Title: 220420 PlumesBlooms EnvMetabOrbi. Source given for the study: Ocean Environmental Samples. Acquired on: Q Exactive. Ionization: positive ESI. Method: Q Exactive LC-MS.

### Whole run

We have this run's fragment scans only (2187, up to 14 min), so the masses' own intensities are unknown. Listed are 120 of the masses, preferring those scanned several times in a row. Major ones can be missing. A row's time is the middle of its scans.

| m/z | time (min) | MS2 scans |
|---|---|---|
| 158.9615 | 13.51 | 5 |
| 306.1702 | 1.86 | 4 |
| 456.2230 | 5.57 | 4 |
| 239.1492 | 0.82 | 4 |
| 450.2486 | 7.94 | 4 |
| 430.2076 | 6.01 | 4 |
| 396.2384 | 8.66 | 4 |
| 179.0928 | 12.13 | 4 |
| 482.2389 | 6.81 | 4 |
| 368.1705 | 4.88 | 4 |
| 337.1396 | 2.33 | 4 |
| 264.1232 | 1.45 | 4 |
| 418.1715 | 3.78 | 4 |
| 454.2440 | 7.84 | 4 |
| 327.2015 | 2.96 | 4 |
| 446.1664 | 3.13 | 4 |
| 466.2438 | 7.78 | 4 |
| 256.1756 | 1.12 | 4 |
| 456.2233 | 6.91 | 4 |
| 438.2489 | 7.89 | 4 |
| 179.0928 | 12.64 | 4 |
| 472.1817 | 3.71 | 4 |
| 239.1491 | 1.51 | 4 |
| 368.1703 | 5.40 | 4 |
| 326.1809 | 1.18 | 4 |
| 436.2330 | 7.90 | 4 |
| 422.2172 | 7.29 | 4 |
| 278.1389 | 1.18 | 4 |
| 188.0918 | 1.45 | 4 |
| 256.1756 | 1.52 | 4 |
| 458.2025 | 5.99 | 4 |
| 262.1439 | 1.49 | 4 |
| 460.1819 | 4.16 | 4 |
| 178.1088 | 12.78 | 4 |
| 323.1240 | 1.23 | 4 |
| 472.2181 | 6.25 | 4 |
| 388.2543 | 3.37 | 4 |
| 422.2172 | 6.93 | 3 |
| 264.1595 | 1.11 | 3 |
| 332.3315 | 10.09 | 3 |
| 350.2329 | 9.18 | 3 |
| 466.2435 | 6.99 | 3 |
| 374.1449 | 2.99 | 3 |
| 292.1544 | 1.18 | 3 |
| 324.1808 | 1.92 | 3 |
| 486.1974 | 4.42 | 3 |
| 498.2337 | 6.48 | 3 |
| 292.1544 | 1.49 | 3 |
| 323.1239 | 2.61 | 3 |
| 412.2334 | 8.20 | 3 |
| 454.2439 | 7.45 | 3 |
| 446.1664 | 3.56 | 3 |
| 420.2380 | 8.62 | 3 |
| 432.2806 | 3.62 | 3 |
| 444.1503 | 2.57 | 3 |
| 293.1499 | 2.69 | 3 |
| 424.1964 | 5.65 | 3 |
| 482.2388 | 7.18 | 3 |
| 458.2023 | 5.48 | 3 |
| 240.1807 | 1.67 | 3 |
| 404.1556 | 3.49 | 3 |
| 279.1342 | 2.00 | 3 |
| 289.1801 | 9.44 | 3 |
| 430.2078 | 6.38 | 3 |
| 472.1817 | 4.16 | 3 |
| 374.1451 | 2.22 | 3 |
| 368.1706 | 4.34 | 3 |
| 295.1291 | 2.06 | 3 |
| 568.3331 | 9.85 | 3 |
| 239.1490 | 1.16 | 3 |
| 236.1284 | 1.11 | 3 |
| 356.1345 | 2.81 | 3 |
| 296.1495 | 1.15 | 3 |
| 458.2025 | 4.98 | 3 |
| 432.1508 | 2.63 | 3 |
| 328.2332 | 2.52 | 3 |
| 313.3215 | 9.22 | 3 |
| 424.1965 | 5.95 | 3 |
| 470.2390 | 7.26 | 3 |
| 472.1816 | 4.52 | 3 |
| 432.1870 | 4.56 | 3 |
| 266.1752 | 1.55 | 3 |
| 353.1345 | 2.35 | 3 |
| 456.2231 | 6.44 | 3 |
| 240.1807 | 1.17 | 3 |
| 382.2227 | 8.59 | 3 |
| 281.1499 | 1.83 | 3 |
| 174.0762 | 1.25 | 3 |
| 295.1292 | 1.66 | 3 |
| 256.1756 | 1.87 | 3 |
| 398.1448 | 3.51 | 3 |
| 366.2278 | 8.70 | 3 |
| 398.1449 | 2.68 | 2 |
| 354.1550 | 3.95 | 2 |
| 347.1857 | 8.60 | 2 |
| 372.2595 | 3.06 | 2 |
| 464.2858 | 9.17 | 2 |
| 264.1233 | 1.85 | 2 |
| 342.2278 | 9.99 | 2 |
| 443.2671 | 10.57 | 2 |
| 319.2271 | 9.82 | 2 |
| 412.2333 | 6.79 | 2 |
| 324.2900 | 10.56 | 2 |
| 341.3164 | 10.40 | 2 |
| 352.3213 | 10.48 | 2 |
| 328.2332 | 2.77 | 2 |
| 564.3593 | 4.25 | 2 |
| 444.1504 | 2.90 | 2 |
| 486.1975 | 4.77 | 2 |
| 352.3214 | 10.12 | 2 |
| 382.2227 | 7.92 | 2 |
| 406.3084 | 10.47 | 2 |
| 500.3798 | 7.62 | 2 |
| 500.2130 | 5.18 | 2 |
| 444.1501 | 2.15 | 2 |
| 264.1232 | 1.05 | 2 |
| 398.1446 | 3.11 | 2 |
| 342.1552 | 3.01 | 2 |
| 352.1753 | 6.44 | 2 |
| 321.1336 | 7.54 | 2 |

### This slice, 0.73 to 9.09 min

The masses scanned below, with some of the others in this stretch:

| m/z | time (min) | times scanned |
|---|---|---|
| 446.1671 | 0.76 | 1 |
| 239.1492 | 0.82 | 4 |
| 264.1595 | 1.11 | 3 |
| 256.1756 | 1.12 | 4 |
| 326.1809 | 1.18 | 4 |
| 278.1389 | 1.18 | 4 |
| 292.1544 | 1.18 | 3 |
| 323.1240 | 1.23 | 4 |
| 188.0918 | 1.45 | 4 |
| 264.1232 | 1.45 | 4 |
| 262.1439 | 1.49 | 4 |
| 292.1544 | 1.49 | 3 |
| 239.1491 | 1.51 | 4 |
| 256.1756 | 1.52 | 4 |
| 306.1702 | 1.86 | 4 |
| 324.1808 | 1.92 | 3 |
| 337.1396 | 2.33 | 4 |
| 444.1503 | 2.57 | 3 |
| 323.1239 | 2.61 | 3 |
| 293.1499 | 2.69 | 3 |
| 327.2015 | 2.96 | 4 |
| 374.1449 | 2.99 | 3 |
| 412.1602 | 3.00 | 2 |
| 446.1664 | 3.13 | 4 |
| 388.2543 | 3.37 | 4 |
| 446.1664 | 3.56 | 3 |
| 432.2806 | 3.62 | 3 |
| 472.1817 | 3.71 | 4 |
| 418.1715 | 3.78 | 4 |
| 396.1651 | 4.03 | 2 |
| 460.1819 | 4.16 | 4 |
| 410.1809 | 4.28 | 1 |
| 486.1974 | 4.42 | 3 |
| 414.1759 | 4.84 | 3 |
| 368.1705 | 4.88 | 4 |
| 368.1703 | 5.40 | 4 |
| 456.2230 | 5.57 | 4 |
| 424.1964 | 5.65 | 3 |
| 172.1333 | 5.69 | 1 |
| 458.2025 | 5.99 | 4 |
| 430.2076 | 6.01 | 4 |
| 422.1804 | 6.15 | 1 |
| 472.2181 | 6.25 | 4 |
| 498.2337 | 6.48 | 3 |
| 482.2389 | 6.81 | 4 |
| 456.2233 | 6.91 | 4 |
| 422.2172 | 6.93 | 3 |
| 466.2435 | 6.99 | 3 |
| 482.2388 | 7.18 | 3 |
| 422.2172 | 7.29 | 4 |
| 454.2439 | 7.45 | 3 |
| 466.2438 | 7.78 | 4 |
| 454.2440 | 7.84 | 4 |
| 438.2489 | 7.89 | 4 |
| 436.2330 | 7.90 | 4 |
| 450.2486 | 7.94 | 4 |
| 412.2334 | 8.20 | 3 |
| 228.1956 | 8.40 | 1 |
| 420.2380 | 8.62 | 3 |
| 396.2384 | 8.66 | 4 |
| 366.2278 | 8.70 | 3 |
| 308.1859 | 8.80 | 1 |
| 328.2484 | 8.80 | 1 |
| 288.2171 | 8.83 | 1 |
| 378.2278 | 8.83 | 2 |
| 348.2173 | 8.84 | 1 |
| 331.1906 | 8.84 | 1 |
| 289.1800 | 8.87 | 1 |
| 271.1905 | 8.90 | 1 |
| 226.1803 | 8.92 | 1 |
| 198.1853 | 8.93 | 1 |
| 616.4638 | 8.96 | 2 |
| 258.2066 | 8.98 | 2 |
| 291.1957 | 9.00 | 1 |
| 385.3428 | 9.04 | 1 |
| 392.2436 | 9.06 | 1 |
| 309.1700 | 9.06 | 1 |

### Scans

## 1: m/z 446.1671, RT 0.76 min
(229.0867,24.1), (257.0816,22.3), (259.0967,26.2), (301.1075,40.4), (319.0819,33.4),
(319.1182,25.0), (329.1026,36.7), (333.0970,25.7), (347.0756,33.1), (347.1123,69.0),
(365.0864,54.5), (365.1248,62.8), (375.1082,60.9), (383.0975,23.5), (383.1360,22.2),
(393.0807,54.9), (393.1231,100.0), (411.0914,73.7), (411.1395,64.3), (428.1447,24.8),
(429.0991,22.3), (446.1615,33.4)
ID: Likely formula C19H24O11 ([M+NH4]+, ion C19H28NO11+). Confidence 0.97.
Peak formulas, by exact mass:
- 229.0867: C14H13O3+
- 301.1075: C17H17O5+
- 319.0819: C16H15O7+
- 319.1182: C17H19O6+
- 329.1026: C18H17O6+
- 333.0970: C17H17O7+
- 347.0756: C17H15O8+
- 347.1123: C18H19O7+
- 365.0864: C17H17O9+
- 375.1082: C19H19O8+
- 383.0975: C17H19O10+
- 446.1615: C19H28NO11+ (precursor)

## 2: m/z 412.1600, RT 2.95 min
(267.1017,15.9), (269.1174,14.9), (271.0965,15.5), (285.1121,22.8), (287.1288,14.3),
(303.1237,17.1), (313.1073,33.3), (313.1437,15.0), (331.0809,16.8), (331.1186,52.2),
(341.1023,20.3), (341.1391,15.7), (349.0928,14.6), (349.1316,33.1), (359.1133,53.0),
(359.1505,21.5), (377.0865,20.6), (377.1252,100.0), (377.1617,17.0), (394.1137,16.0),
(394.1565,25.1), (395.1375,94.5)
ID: Likely formula C19H22O9 ([M+NH4]+, ion C19H26NO9+). Confidence 0.96.
Peak formulas, by exact mass:
- 267.1017: C17H15O3+
- 269.1174: C17H17O3+
- 271.0965: C16H15O4+
- 285.1121: C17H17O4+
- 287.1288: C17H19O4+
- 303.1237: C17H19O5+
- 313.1073: C18H17O5+
- 331.0809: C17H15O7+
- 331.1186: C18H19O6+
- 341.1023: C19H17O6+
- 349.0928: C17H17O8+
- 359.1133: C19H19O7+ loss of 2 H2O + NH3

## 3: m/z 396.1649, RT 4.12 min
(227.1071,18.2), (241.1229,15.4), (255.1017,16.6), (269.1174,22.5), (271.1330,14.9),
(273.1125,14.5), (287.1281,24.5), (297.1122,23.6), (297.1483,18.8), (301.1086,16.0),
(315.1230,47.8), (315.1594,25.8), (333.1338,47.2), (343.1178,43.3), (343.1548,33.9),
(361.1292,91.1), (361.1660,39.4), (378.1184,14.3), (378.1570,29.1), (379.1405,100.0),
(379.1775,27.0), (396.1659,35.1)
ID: Likely formula C19H22O8 ([M+NH4]+, ion C19H26NO8+). Confidence 0.88.
Peak formulas, by exact mass:
- 227.1071: C15H15O2+
- 241.1229: C16H17O2+
- 255.1017: C16H15O3+
- 269.1174: C17H17O3+
- 271.1330: C17H19O3+
- 273.1125: C16H17O4+
- 287.1281: C17H19O4+
- 297.1122: C18H17O4+
- 315.1230: C18H19O5+
- 333.1338: C18H21O6+ loss of CH5NO2
- 343.1178: C19H19O6+ loss of 2 H2O + NH3
- 361.1292: C19H21O7+ loss of H2O + NH3
- 396.1659: C19H26NO8+ (precursor)

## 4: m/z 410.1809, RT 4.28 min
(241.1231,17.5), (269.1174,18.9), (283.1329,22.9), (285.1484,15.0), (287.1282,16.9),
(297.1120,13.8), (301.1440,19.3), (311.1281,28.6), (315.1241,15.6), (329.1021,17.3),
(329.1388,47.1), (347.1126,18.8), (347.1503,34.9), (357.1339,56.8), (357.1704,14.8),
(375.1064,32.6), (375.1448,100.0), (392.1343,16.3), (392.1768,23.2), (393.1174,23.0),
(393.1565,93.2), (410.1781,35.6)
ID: Likely formula C20H24O8 ([M+NH4]+, ion C20H28NO8+). Confidence 0.87.
Peak formulas, by exact mass:
- 241.1231: C16H17O2+
- 269.1174: C17H17O3+
- 283.1329: C18H19O3+
- 285.1484: C18H21O3+
- 287.1282: C17H19O4+
- 297.1120: C18H17O4+
- 301.1440: C18H21O4+
- 311.1281: C19H19O4+
- 315.1241: C18H19O5+
- 329.1021: C18H17O6+
- 329.1388: C19H21O5+
- 347.1126: C18H19O7+
- 347.1503: C19H23O6+ loss of CH5NO2
- 357.1339: C20H21O6+ loss of 2 H2O + NH3
- 375.1448: C20H23O7+ loss of H2O + NH3
- 410.1781: C20H28NO8+ (precursor)

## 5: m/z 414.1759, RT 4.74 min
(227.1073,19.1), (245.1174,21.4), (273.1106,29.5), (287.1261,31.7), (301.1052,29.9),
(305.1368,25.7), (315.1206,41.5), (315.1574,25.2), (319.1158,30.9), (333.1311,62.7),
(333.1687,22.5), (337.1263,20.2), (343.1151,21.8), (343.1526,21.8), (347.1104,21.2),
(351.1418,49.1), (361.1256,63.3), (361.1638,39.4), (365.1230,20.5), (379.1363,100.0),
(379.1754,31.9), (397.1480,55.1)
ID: The ion is C19H28NO9+. This ion alone may not settle the call.

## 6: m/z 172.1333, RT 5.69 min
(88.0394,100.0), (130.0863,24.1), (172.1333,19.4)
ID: Likely formula C9H17NO2 ([M+H]+, ion C9H18NO2+). Confidence 0.82.
Peak formulas, by exact mass:
- 88.0394: C3H6NO2+ loss of C6H12
- 130.0863: C6H12NO2+ loss of C3H6
- 172.1333: C9H18NO2+ (precursor)

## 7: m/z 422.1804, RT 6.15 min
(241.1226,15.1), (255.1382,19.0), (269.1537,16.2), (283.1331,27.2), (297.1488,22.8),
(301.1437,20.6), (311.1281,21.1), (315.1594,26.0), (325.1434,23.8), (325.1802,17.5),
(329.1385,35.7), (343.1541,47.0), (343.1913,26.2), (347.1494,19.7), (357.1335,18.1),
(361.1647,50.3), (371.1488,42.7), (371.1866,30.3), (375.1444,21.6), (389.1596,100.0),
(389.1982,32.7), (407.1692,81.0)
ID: Reads as metal adduct ion. Confidence 0.62.

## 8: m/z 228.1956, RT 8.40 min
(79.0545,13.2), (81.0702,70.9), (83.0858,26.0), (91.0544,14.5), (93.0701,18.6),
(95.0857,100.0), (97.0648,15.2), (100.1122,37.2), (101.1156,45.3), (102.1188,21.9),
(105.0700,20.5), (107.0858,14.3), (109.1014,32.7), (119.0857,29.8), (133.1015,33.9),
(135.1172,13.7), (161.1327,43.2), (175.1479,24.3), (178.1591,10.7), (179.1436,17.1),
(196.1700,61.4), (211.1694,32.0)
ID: Precursor loses NH3 to 211.1694, CH4O to 196.1700. Tentative formulas, best first: C13H26NO2+, score 0.78. The first would be C13H25NO2 as [M+H]+. Under C13H26NO2+: assigned product ions: 211.1694 C13H23O2+, 196.1700 C12H22NO+, 179.1436 C12H19O+, 178.1591 C12H20N+, 175.1479 C13H19+, 161.1327 C12H17+, 135.1172 C10H15+, 133.1015 C10H13+, 119.0857 C9H11+, 109.1014 C8H13+, 107.0858 C8H11+, 105.0700 C8H9+, 100.1122 C6H14N+, 97.0648 C6H9O+, 95.0857 C7H11+, 93.0701 C7H9+, 91.0544 C7H7+, 83.0858 C6H11+, 81.0702 C6H9+, 79.0545 C6H7+. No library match. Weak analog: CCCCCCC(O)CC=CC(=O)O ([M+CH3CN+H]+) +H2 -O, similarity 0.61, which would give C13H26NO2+.

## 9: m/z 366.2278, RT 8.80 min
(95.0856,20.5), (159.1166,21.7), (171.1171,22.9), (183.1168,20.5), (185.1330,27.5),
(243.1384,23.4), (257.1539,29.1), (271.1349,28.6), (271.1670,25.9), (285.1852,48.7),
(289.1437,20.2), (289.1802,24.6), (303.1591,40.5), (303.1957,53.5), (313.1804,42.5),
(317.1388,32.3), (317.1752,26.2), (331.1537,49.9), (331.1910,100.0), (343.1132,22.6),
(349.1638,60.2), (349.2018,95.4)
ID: Likely formula C20H28O5 ([M+NH4]+, ion C20H32NO5+). Confidence 0.97.
Peak formulas, by exact mass:
- 95.0856: C7H11+
- 159.1166: C12H15+
- 171.1171: C13H15+
- 183.1168: C14H15+
- 185.1330: C14H17+
- 257.1539: C17H21O2+
- 285.1852: C19H25O2+
- 289.1437: C17H21O4+
- 289.1802: C18H25O3+ loss of C2H7NO2
- 303.1591: C18H23O4+
- 303.1957: C19H27O3+ loss of CH5NO2
- 313.1804: C20H25O3+ loss of 2 H2O + NH3
- 317.1752: C19H25O4+
- 331.1910: C20H27O4+ loss of H2O + NH3
- 349.2018: C20H29O5+ loss of NH3

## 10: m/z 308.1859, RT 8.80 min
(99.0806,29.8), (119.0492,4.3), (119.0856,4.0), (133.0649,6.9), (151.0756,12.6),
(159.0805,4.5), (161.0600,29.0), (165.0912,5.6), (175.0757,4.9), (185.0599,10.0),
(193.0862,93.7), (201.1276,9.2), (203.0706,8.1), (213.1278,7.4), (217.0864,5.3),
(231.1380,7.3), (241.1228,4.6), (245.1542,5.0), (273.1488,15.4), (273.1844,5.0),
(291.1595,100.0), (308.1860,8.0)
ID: Likely formula C17H22O4 ([M+NH4]+, ion C17H26NO4+). Confidence 0.99.
Peak formulas, by exact mass:
- 99.0806: C6H11O+
- 119.0492: C8H7O+
- 119.0856: C9H11+
- 133.0649: C9H9O+
- 151.0756: C9H11O2+
- 159.0805: C11H11O+
- 161.0600: C10H9O2+
- 165.0912: C10H13O2+
- 175.0757: C11H11O2+
- 193.0862: C11H13O3+
- 201.1276: C14H17O+
- 213.1278: C15H17O+
- 231.1380: C15H19O2+ loss of C2H7NO2
- 241.1228: C16H17O2+
- 245.1542: C16H21O2+ loss of CH5NO2
- 273.1488: C17H21O3+ loss of H2O + NH3
- 291.1595: C17H23O4+ loss of NH3
- 308.1860: C17H26NO4+ (precursor)

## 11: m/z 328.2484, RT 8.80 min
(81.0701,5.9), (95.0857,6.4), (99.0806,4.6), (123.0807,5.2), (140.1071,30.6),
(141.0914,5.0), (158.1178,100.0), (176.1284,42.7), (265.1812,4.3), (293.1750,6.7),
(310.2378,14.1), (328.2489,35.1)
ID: [M+H]+ of C18H33NO4; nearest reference C1(C)CCCCCCCC(=O)NC(CC(C)C)C(O)CC(=O)O1, or a close isomer.
Peak formulas, by exact mass:
- 123.0807: C8H11O+
- 140.1071: C8H14NO+
- 158.1178: C8H16NO2+
- 176.1284: C8H18NO3+
- 310.2378: C18H32NO3+ loss of H2O
- 328.2489: C18H34NO4+ (precursor)

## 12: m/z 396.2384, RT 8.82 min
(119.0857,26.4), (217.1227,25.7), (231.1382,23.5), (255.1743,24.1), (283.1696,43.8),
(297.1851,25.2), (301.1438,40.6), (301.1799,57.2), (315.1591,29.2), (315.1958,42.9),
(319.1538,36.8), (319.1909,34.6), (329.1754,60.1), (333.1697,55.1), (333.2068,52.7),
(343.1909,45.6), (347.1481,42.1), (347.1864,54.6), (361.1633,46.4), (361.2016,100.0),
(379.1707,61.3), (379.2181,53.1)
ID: Likely formula C21H30O6 ([M+NH4]+, ion C21H34NO6+). Confidence 0.96.
Peak formulas, by exact mass:
- 119.0857: C9H11+
- 217.1227: C14H17O2+
- 231.1382: C15H19O2+
- 255.1743: C18H23O+
- 283.1696: C19H23O2+
- 297.1851: C20H25O2+
- 301.1438: C18H21O4+
- 301.1799: C19H25O3+
- 315.1591: C19H23O4+
- 315.1958: C20H27O3+
- 319.1538: C18H23O5+
- 319.1909: C19H27O4+ loss of C2H7NO2
- 329.1754: C20H25O4+
- 333.1697: C19H25O5+
- 333.2068: C20H29O4+ loss of CH5NO2
- 343.1909: C21H27O4+ loss of 2 H2O + NH3
- 347.1864: C20H27O5+
- 361.2016: C21H29O5+ loss of H2O + NH3

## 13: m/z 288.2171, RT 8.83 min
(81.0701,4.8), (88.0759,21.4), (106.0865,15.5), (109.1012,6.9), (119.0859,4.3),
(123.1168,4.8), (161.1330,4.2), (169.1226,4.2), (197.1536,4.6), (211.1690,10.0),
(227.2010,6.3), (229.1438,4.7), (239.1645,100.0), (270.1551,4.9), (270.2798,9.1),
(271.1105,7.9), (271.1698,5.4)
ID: The ion is C15H30NO4+. Confidence 1.00.
Peak formulas, by exact mass:
- 81.0701: C6H9+
- 109.1012: C8H13+
- 119.0859: C9H11+
- 123.1168: C9H15+
- 161.1330: C12H17+
- 169.1226: C10H17O2+
- 197.1536: C12H21O2+ loss of C3H9NO2
- 211.1690: C13H23O2+ loss of C2H7NO2
- 227.2010: C14H27O2+ loss of CH3NO2
- 229.1438: C12H21O4+ loss of C3H9N
- 239.1645: C14H23O3+

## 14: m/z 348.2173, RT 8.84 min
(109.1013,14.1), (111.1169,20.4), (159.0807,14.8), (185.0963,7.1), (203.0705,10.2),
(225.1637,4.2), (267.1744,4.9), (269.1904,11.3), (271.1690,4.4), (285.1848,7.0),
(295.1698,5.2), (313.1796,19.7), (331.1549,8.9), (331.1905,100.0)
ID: Likely formula C20H26O4 ([M+NH4]+, ion C20H30NO4+). Confidence 0.99.
Peak formulas, by exact mass:
- 109.1013: C8H13+
- 111.1169: C8H15+
- 159.0807: C11H11O+
- 185.0963: C13H13O+
- 203.0705: C12H11O3+
- 225.1637: C17H21+
- 267.1744: C19H23O+
- 269.1904: C19H25O+ loss of CH5NO3
- 271.1690: C18H23O2+ loss of C2H7NO2
- 285.1848: C19H25O2+ loss of CH5NO2
- 295.1698: C20H23O2+ loss of 2 H2O + NH3
- 313.1796: C20H25O3+ loss of H2O + NH3
- 331.1905: C20H27O4+ loss of NH3

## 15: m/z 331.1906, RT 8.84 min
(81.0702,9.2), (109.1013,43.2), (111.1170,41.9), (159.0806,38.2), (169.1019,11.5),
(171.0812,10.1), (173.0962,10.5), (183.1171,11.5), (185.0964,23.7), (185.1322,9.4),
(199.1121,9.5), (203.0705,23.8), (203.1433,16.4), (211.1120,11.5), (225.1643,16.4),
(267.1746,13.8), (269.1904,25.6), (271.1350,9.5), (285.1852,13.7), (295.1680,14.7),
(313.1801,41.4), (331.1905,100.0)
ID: Appears at about the same time as scan 14, and the two masses fit one molecule, C20H26O4, as [M+NH4]+ there and [M+H]+ here. The ion is then C20H27O4+.
Peak formulas, by exact mass:
- 81.0702: C6H9+
- 109.1013: C8H13+
- 111.1170: C8H15+
- 159.0806: C11H11O+
- 169.1019: C13H13+
- 171.0812: C12H11O+
- 173.0962: C12H13O+
- 183.1171: C14H15+
- 185.0964: C13H13O+
- 185.1322: C14H17+
- 199.1121: C14H15O+
- 203.0705: C12H11O3+
- 203.1433: C14H19O+
- 211.1120: C15H15O+
- 225.1643: C17H21+
- 267.1746: C19H23O+ loss of CH2O2 + H2O
- 269.1904: C19H25O+ loss of CH2O3
- 285.1852: C19H25O2+ loss of CH2O2
- 313.1801: C20H25O3+ loss of H2O
- 331.1905: C20H27O4+ (precursor)

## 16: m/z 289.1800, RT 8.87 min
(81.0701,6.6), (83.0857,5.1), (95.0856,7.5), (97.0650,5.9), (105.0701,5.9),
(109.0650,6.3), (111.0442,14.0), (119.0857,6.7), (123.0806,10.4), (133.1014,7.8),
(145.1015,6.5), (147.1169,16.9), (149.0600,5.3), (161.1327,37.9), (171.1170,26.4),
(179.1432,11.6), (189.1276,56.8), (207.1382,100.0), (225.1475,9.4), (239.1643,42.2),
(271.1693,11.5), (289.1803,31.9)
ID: The ion is C18H25O3+. Confidence 1.00.
Peak formulas, by exact mass:
- 81.0701: C6H9+
- 83.0857: C6H11+
- 95.0856: C7H11+
- 97.0650: C6H9O+
- 105.0701: C8H9+
- 109.0650: C7H9O+
- 111.0442: C6H7O2+
- 119.0857: C9H11+
- 123.0806: C8H11O+
- 133.1014: C10H13+
- 145.1015: C11H13+
- 147.1169: C11H15+
- 149.0600: C9H9O2+
- 161.1327: C12H17+
- 171.1170: C13H15+
- 179.1432: C12H19O+
- 189.1276: C13H17O+
- 207.1382: C13H19O2+ loss of C5H6O
- 239.1643: C14H23O3+ loss of C4H2
- 271.1693: C18H23O2+ loss of H2O
- 289.1803: C18H25O3+ (precursor)

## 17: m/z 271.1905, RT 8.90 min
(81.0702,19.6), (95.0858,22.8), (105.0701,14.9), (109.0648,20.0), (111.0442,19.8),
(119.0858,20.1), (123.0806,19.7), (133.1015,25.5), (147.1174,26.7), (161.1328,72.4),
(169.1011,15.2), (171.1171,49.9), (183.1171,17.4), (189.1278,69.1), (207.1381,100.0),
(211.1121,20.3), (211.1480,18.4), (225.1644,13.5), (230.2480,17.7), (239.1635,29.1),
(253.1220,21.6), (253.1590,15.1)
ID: Likely formula C15H26O4 ([M+H]+, ion C15H27O4+). Confidence 0.87.
Peak formulas, by exact mass:
- 81.0702: C6H9+
- 95.0858: C7H11+
- 105.0701: C8H9+
- 109.0648: C7H9O+
- 111.0442: C6H7O2+
- 119.0858: C9H11+
- 123.0806: C8H11O+
- 133.1015: C10H13+
- 147.1174: C11H15+
- 161.1328: C12H17+
- 169.1011: C13H13+
- 171.1171: C13H15+
- 183.1171: C14H15+
- 189.1278: C13H17O+
- 207.1381: C13H19O2+
- 239.1635: C14H23O3+ loss of CH4O

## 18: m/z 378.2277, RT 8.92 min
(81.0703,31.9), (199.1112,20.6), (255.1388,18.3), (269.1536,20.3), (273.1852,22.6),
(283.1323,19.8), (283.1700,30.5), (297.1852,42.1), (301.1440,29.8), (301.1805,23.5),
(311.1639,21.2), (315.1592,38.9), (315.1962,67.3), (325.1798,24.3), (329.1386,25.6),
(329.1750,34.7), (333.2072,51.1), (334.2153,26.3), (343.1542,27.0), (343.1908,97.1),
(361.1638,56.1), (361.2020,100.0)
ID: Likely formula C21H28O5 ([M+NH4]+, ion C21H32NO5+). Confidence 0.88.
Peak formulas, by exact mass:
- 81.0703: C6H9+
- 199.1112: C14H15O+
- 269.1536: C18H21O2+
- 273.1852: C18H25O2+
- 283.1323: C18H19O3+
- 283.1700: C19H23O2+
- 297.1852: C20H25O2+
- 301.1440: C18H21O4+
- 301.1805: C19H25O3+ loss of C2H7NO2
- 311.1639: C20H23O3+
- 315.1592: C19H23O4+
- 315.1962: C20H27O3+ loss of CH5NO2
- 325.1798: C21H25O3+ loss of 2 H2O + NH3
- 329.1750: C20H25O4+
- 333.2072: C20H29O4+ loss of CH3NO
- 334.2153: C20H30O4+•
- 343.1908: C21H27O4+ loss of H2O + NH3
- 361.2020: C21H29O5+ loss of NH3

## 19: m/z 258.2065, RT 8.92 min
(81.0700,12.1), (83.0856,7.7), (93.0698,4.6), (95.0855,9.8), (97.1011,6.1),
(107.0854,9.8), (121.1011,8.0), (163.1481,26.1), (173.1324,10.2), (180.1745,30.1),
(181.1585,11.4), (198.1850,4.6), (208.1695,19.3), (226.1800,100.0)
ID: The ion is C14H28NO3+. Confidence 1.00. Class: Fatty Acyls.
Peak formulas, by exact mass:
- 81.0700: C6H9+
- 83.0856: C6H11+
- 93.0698: C7H9+
- 95.0855: C7H11+
- 97.1011: C7H13+
- 107.0854: C8H11+
- 121.1011: C9H13+
- 163.1481: C12H19+
- 173.1324: C13H17+
- 180.1745: C12H22N+ loss of C2H6O3
- 181.1585: C12H21O+ loss of C2H7NO2
- 198.1850: C12H24NO+ loss of C2H4O2
- 208.1695: C13H22NO+
- 226.1800: C13H24NO2+ loss of CH4O

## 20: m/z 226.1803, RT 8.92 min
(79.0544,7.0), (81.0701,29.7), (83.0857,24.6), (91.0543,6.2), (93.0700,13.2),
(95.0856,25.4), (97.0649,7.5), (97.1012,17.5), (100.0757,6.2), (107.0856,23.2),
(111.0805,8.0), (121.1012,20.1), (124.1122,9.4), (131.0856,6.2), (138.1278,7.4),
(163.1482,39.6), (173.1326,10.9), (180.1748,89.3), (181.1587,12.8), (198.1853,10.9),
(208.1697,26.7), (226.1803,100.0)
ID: Level 3: related to the [M+H-H2O]+ ion of Brassylic acid, O=C(O)CCCCCCCCCCCC(=O)O, with +HN -O (-0.9840 Da). That gives C13H24NO2+. Reads as O replaced by NH (such as acid to amide). Treat the relationship as a lead only.
Peak formulas, by exact mass:
- 79.0544: C6H7+
- 81.0701: C6H9+
- 83.0857: C6H11+
- 91.0543: C7H7+
- 93.0700: C7H9+
- 95.0856: C7H11+
- 97.0649: C6H9O+
- 97.1012: C7H13+
- 100.0757: C5H10NO+
- 107.0856: C8H11+
- 111.0805: C7H11O+
- 121.1012: C9H13+
- 124.1122: C8H14N+
- 131.0856: C10H11+
- 138.1278: C9H16N+ loss of C4H8O2
- 163.1482: C12H19+ loss of CH5NO2
- 173.1326: C13H17+ loss of 2 H2O + NH3
- 180.1748: C12H22N+ loss of CH2O2
- 181.1587: C12H21O+ loss of CH3NO
- 208.1697: C13H22NO+ loss of H2O
- 226.1803: C13H24NO2+ (precursor)

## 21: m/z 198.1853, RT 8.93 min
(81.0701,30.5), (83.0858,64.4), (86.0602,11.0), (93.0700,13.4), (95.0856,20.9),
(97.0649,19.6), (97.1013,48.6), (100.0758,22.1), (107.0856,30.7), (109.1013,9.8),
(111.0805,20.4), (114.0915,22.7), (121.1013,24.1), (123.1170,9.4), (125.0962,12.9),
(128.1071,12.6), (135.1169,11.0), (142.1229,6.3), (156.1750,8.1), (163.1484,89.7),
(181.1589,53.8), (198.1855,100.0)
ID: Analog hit: 3-hydroxylauric acid | CCCCCCCCCC(O)CC(=O)O | [M+H-H2O]+ | delta -0.9840 | +HN -O. Ion formula C12H24NO+. Likely change: O replaced by NH (such as acid to amide).
Peak formulas, by exact mass:
- 81.0701: C6H9+
- 83.0858: C6H11+
- 86.0602: C4H8NO+
- 93.0700: C7H9+
- 95.0856: C7H11+
- 97.0649: C6H9O+
- 97.1013: C7H13+
- 100.0758: C5H10NO+ loss of C7H14
- 107.0856: C8H11+
- 109.1013: C8H13+ loss of C4H11NO
- 111.0805: C7H11O+ loss of C5H13N
- 114.0915: C6H12NO+ loss of C6H12
- 121.1013: C9H13+
- 123.1170: C9H15+ loss of C3H9NO
- 125.0962: C8H13O+ loss of C4H11N
- 128.1071: C7H14NO+ loss of C5H10
- 135.1169: C10H15+
- 142.1229: C8H16NO+ loss of C4H8
- 163.1484: C12H19+ loss of H2O + NH3
- 181.1589: C12H21O+ loss of NH3
- 198.1855: C12H24NO+ (precursor)

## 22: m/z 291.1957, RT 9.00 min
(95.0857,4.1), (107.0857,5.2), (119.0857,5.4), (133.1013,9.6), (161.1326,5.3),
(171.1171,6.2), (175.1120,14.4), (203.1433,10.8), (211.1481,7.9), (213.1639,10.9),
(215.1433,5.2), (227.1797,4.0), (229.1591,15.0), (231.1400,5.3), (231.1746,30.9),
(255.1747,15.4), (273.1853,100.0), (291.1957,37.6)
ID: Likely formula C18H26O3 ([M+H]+, ion C18H27O3+). Confidence 0.97.
Peak formulas, by exact mass:
- 95.0857: C7H11+
- 107.0857: C8H11+
- 119.0857: C9H11+
- 133.1013: C10H13+
- 161.1326: C12H17+
- 171.1171: C13H15+
- 175.1120: C12H15O+
- 203.1433: C14H19O+ loss of C4H8O2
- 211.1481: C16H19+
- 213.1639: C16H21+ loss of C2H6O3
- 215.1433: C15H19O+ loss of C3H8O2
- 227.1797: C17H23+ loss of CH2O2 + H2O
- 229.1591: C16H21O+ loss of C2H6O2
- 231.1746: C16H23O+ loss of C2H4O2
- 255.1747: C18H23O+ loss of 2 H2O
- 273.1853: C18H25O2+ loss of H2O
- 291.1957: C18H27O3+ (precursor)

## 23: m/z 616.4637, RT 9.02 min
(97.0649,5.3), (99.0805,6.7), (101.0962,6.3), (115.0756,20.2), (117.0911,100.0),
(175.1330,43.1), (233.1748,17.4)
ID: PPG (10), CC(O)COC(C)COC(C)COC(C)COC(C)COC(C)COC(C)COC(C)COC(C)COC(C)CO or a close isomer (C30H62O11, [M+NH4]+). Confidence 0.93.
Chance of each structure for C30H62O11 [M+NH4]+:
- PPG (10), CC(O)COC(C)COC(C)COC(C)COC(C)COC(C)COC(C)COC(C)COC(C)COC(C)CO, p=47%
- CC(O)COC(C)COC(C)COC(C)COC(C)COCC(C)OCC(C)OCC(C)OCC(C)OCC(C)O, p=10%
- something else, p=43%
Peak formulas, by exact mass:
- 97.0649: C6H9O+
- 99.0805: C6H11O+
- 101.0962: C6H13O+
- 115.0756: C6H11O2+
- 117.0911: C6H13O2+
- 175.1330: C9H19O3+
- 233.1748: C12H25O4+

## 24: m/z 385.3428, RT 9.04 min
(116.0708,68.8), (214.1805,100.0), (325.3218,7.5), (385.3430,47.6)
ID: Likely formula C22H44N2O3 ([M+H]+, ion C22H45N2O3+). Confidence 0.99.
Peak formulas, by exact mass:
- 116.0708: C5H10NO2+
- 214.1805: C12H24NO2+
- 325.3218: C20H41N2O+ loss of C2H4O2
- 385.3430: C22H45N2O3+ (precursor)

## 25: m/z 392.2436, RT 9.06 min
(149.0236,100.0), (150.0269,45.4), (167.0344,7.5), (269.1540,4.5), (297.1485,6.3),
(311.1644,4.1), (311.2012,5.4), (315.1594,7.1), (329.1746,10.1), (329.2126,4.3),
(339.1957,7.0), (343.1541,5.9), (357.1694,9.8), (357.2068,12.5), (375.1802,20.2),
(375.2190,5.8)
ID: Best ion formula, uncertain: C22H34NO5+. Confidence 0.55.
Peak formulas, by exact mass:
- 149.0236: C8H5O3+
- 167.0344: C8H7O4+
- 297.1485: C19H21O3+
- 311.1644: C20H23O3+
- 311.2012: C21H27O2+
- 315.1594: C19H23O4+
- 329.1746: C20H25O4+
- 339.1957: C22H27O3+ loss of 2 H2O + NH3
- 357.2068: C22H29O4+ loss of H2O + NH3

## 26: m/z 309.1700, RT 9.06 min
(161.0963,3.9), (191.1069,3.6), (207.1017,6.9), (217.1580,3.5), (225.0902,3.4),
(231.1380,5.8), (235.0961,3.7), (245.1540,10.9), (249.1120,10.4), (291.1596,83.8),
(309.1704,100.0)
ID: Likely formula C17H24O5 ([M+H]+, ion C17H25O5+). Confidence 0.98.
Peak formulas, by exact mass:
- 161.0963: C11H13O+
- 191.1069: C12H15O2+
- 207.1017: C12H15O3+
- 217.1580: C15H21O+ loss of C2H4O4
- 231.1380: C15H19O2+ loss of C2H6O3
- 235.0961: C13H15O4+ loss of C4H10O
- 245.1540: C16H21O2+ loss of CH2O2 + H2O
- 249.1120: C14H17O4+ loss of C3H8O
- 291.1596: C17H23O4+ loss of H2O
- 309.1704: C17H25O5+ (precursor)

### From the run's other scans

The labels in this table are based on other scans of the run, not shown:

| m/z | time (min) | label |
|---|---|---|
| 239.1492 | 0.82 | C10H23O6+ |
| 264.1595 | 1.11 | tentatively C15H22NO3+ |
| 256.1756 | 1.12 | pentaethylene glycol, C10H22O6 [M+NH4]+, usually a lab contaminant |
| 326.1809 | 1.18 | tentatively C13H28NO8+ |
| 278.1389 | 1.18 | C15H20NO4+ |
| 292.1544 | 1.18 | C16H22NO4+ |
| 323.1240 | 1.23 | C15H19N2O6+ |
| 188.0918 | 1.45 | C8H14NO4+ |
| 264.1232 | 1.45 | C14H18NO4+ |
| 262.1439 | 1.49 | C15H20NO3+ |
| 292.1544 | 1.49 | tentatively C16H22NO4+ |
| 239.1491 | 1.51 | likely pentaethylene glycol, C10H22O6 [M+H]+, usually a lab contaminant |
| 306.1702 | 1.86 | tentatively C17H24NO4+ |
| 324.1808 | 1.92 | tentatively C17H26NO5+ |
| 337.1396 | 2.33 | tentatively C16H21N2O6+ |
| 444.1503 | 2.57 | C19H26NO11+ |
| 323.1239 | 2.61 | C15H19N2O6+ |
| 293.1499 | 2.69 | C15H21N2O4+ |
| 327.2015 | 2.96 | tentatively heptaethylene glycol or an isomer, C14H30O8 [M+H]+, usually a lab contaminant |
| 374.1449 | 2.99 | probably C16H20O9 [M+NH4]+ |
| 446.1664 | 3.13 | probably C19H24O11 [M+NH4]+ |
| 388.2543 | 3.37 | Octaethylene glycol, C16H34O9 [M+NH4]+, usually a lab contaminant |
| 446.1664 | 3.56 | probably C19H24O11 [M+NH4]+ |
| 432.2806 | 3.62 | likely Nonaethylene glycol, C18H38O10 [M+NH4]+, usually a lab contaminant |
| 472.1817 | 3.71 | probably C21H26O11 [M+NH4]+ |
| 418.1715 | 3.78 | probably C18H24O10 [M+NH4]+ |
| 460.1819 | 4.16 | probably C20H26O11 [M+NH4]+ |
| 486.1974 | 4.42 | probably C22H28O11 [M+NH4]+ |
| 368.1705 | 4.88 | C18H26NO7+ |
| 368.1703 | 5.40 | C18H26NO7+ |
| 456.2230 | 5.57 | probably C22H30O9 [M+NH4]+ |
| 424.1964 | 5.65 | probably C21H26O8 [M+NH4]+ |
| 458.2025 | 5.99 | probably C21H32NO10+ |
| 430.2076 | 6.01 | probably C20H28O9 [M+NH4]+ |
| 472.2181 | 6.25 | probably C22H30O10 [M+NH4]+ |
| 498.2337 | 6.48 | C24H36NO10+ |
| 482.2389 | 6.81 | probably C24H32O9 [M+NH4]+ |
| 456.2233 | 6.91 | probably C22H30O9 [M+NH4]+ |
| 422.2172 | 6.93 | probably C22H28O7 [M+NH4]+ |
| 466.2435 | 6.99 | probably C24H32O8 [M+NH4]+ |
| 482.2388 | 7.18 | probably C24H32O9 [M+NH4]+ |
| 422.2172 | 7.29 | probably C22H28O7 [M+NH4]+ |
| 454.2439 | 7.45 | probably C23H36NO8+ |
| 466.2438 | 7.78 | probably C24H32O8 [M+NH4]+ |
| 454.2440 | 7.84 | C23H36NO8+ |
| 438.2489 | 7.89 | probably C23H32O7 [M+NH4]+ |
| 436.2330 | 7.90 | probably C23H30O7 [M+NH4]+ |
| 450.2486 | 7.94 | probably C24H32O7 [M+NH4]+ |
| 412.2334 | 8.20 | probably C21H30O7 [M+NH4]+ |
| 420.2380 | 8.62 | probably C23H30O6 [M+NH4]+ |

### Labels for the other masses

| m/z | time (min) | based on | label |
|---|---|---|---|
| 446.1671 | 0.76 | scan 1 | probably C19H24O11 [M+NH4]+ |
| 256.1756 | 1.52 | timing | probably [M+NH4]+ of the molecule that gives 239.1491 (likely pentaethylene glycol), usually a lab contaminant |
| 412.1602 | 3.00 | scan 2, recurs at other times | probably C19H22O9 [M+NH4]+ (perhaps background, or a peak's tail) |
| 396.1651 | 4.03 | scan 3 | probably C19H22O8 [M+NH4]+ |
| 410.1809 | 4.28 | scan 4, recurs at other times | probably C20H24O8 [M+NH4]+ (perhaps background, or a peak's tail) |
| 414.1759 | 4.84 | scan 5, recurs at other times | probably C19H28NO9+ (perhaps background, or a peak's tail) |
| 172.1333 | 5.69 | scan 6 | probably C9H17NO2 [M+H]+ |
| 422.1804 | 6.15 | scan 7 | probably a metal adduct ion |
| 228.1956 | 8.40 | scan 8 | unassigned |
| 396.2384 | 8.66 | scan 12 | probably C21H30O6 [M+NH4]+ |
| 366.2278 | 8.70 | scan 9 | probably C20H28O5 [M+NH4]+ |
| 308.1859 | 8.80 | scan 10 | probably C17H22O4 [M+NH4]+ |
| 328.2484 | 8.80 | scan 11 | tentatively CC(C)CC1NC(=O)CCCCCCCC(C)OC(=O)CC1O or an isomer, C18H33NO4 [M+H]+ |
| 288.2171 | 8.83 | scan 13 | C15H30NO4+ |
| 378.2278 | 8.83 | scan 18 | probably C21H28O5 [M+NH4]+ |
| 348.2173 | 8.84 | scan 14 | probably C20H26O4 [M+NH4]+ |
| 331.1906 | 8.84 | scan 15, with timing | probably [M+H]+ of the molecule that gives 348.2173 (C20H26O4) |
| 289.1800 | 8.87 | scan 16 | C18H25O3+ |
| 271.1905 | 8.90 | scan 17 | probably C15H26O4 [M+H]+ |
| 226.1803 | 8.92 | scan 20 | C13H24NO2+ |
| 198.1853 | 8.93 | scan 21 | C12H24NO+ |
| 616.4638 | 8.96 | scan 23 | PPG (10) or an isomer, C30H62O11 [M+NH4]+, usually a lab contaminant |
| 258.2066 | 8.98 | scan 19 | C14H28NO3+ |
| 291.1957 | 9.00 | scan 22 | probably C18H26O3 [M+H]+ |
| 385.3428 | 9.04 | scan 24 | probably C22H44N2O3 [M+H]+ |
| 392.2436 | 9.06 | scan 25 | tentatively C22H34NO5+ |
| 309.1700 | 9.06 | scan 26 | probably C17H24O5 [M+H]+ |

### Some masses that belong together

- At 1.51 min, 2 masses probably come from one molecule, likely pentaethylene glycol (C10H22O6), usually a lab contaminant: 239.1491 [M+H]+ and 256.1756 [M+NH4]+.
- At 8.84 min, 2 masses probably come from one molecule, C20H26O4: 348.2173 [M+NH4]+ and 331.1906 [M+H]+.